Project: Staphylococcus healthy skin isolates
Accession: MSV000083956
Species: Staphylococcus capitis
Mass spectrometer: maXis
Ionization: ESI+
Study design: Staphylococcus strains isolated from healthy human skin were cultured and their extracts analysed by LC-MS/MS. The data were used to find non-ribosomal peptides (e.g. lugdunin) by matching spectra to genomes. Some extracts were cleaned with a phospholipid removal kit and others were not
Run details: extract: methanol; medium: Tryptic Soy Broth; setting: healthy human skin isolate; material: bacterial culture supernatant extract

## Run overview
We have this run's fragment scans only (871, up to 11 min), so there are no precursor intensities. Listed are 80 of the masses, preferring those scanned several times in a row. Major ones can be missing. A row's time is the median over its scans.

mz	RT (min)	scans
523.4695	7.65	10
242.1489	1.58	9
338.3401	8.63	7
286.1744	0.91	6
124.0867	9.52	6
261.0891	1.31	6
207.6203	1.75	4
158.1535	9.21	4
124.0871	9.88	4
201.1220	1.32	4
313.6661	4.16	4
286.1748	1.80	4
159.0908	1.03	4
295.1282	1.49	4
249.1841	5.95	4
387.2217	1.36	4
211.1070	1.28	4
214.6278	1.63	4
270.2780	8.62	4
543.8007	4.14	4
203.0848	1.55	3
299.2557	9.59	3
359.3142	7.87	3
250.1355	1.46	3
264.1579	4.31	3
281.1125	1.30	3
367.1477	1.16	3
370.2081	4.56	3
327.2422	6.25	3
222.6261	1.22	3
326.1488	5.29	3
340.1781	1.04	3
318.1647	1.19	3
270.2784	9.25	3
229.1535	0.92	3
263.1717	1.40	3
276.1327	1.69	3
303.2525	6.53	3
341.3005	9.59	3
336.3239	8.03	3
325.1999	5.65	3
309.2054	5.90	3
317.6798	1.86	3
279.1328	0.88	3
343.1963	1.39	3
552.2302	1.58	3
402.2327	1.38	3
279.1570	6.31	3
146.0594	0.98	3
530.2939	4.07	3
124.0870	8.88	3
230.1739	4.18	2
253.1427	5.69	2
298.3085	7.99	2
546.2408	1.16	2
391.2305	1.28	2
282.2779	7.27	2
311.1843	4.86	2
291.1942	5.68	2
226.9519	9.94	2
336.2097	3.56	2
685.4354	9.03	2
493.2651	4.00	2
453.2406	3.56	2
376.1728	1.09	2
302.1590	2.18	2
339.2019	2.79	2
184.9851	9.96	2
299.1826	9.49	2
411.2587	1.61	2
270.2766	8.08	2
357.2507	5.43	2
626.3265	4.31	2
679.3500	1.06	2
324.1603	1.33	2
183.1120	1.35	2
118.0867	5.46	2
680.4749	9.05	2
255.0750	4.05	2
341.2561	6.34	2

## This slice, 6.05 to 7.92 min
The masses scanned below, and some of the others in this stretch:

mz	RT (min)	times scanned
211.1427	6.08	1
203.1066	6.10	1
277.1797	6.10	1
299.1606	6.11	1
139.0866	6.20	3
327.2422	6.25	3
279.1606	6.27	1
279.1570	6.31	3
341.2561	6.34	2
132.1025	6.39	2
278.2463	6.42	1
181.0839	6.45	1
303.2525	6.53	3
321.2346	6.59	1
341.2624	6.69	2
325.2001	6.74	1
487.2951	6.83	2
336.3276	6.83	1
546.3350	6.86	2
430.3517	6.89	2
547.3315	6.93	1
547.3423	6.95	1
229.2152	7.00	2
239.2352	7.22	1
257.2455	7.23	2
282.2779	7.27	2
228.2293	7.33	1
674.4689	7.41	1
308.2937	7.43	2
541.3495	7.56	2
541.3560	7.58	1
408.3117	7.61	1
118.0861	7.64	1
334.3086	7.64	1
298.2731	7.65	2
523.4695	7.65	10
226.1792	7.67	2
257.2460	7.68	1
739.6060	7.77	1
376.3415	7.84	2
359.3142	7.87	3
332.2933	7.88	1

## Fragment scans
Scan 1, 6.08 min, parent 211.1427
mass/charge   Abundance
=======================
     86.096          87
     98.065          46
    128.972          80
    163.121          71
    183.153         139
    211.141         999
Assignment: Likely formula C11H18N2O2 ([M+H]+, ion C11H19N2O2+).

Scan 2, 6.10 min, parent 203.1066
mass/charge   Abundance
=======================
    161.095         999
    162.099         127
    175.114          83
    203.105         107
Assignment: Precursor loses C2H2O to 161.095. Tentatively CC(=O)c1ccc2c(c1)C=CC(C)(C)O2 or a related isomer (C13H14O2, [M+H]+). This scan alone may not settle the call. (p = 0.57).
Chance of each structure for C13H14O2 [M+H]+: CC(=O)c1ccc2c(c1)C=CC(C)(C)O2, p=0.40; octadecanoyl-[ACP], C=C(C)C1Cc2cc(C(C)=O)ccc2O1, p=0.08; something else, p=0.52

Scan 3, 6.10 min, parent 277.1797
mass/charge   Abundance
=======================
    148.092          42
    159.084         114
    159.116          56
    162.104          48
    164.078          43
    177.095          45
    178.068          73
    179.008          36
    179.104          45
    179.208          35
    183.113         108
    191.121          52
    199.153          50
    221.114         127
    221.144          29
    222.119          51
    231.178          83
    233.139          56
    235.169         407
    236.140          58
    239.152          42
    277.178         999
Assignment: Precursor loses C2H2O to 235.169. Best ion formula, uncertain: C17H25O3+. This scan alone may not settle the call.

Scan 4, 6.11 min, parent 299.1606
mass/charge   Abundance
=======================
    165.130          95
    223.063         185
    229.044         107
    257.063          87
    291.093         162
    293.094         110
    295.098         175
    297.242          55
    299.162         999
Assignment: Best ion formula, uncertain: C17H24NaO3+. Another ion of the same compound would help confirm this.

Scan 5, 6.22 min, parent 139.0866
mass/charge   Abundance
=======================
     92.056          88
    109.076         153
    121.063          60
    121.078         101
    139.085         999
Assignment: Precursor loses CH2O to 109.076. Best ion formula, uncertain: C7H11N2O+. (p = 0.52).
Chance of each structure for C7H10N2O [M+H]+: 3-(1H-imidazol-2-yl)but-3-en-1-ol, C=C(CCO)c1ncc[nH]1, p=0.10; something else, p=0.90

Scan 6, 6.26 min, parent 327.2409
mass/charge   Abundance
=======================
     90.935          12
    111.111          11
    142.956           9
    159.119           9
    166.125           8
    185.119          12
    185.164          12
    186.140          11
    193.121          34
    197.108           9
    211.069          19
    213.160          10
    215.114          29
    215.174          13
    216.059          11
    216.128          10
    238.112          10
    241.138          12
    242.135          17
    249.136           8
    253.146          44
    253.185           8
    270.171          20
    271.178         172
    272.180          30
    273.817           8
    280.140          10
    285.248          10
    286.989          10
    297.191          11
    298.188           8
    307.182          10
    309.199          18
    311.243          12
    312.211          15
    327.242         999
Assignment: Precursor loses C4H8 to 271.178. Likely formula C21H30N2O ([M+H]+, ion C21H31N2O+). This scan alone may not settle the call. (p = 0.80)

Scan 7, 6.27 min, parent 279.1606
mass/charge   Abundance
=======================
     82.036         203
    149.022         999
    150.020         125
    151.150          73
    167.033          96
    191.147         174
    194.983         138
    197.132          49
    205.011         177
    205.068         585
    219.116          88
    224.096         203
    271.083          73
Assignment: Likely formula C16H22O4 ([M+H]+, ion C16H23O4+). Some main peaks are unassigned, so the spectrum may be mixed.

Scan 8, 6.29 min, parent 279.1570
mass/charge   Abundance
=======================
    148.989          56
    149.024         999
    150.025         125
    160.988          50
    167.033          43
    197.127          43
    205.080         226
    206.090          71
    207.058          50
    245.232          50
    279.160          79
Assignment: Likely formula C16H22O4 ([M+H]+, ion C16H23O4+). (p = 0.81). Likely class: Benzene and substituted derivatives. This scan alone may not settle the call.
Chance of each structure for C16H22O4 [M+H]+: Dibutyl phthalate, CCCCOC(=O)c1ccccc1C(=O)OCCCC, p=0.31; something else, p=0.69

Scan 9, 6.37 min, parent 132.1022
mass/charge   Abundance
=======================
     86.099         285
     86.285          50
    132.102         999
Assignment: The ion is C6H14NO2+. This scan alone may not settle the call.

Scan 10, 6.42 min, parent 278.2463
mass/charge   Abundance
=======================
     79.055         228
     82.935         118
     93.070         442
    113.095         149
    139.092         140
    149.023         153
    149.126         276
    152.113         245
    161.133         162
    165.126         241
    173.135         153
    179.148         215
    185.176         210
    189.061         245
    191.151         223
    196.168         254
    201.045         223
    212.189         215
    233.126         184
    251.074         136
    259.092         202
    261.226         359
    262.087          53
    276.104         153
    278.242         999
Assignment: Small ions: 79.055 C6H7+.

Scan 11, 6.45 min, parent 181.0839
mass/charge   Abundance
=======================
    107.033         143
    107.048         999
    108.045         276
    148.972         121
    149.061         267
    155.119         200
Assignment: Best ion formula, uncertain: C10H13O3+. (p = 0.51)

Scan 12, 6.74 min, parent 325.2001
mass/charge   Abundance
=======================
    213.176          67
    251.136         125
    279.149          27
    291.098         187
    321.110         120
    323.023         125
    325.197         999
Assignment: The ion is C16H30NaO5+. Another ion of the same compound would help confirm this.

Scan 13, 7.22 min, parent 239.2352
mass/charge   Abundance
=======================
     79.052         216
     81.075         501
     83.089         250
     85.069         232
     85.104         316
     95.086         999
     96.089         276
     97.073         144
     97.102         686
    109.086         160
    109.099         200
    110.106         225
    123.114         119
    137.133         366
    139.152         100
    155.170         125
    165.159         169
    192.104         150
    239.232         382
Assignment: The ion is C16H31O+. This scan alone may not settle the call.

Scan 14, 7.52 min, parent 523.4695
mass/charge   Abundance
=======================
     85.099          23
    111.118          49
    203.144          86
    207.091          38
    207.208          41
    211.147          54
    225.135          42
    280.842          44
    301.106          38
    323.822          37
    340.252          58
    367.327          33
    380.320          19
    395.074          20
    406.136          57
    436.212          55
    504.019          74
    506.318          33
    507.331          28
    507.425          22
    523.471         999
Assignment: Small ions: 111.118 C8H15+, 85.099 C6H13+.

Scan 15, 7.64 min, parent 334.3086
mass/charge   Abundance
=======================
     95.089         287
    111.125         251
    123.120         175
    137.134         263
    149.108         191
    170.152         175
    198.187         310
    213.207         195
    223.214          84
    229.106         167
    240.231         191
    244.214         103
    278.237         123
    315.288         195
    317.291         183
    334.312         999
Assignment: Best ion formula, uncertain: C22H40NO+.

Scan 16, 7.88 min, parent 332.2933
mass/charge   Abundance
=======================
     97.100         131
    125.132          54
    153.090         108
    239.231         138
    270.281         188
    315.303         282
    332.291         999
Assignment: The ion is C20H39NNaO+. Another ion of the same compound would help confirm this.

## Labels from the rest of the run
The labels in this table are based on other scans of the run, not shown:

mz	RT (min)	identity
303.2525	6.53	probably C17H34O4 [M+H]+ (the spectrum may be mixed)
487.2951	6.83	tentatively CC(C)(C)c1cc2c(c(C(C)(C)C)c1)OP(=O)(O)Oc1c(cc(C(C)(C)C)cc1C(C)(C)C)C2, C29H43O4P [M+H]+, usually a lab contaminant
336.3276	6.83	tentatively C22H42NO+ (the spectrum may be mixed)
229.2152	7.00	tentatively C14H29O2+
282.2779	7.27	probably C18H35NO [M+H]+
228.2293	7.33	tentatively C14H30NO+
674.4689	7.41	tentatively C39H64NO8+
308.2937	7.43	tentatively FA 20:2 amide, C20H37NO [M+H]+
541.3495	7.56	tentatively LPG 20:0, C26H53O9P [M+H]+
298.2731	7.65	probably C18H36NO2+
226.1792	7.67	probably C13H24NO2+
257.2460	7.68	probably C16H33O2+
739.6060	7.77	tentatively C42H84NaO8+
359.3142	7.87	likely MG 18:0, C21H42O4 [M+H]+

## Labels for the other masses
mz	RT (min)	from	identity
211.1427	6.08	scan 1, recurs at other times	probably C11H18N2O2 [M+H]+ (perhaps background, or a peak's tail)
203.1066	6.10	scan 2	tentatively CC(=O)c1ccc2c(c1)C=CC(C)(C)O2 or an isomer, C13H14O2 [M+H]+
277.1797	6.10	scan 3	tentatively C17H25O3+
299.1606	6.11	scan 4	tentatively C17H24NaO3+
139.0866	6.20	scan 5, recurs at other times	tentatively C7H11N2O+ (perhaps background, or a peak's tail)
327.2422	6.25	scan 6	probably C21H30N2O [M+H]+
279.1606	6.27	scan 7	probably C16H22O4 [M+H]+ (the spectrum may be mixed)
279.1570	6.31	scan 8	probably C16H22O4 [M+H]+
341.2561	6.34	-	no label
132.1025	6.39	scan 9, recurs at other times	probably C6H14NO2+ (perhaps background, or a peak's tail)
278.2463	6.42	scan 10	no label
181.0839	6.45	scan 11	tentatively C10H13O3+
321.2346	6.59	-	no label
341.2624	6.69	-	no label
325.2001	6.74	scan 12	probably C16H30NaO5+
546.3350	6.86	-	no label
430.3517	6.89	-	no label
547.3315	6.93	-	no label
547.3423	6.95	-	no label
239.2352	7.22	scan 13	probably C16H31O+
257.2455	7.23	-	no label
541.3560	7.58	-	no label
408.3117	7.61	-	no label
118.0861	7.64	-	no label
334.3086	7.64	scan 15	tentatively C22H40NO+
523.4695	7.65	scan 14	no label
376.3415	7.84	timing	probably [M+NH4]+ of the molecule that gives 359.3142 (likely MG 18:0)
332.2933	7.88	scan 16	probably C20H39NNaO+

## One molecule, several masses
- At 7.87 min, 2 masses probably come from one molecule, likely MG 18:0 (C21H42O4): 359.3142 [M+H]+ and 376.3415 [M+NH4]+.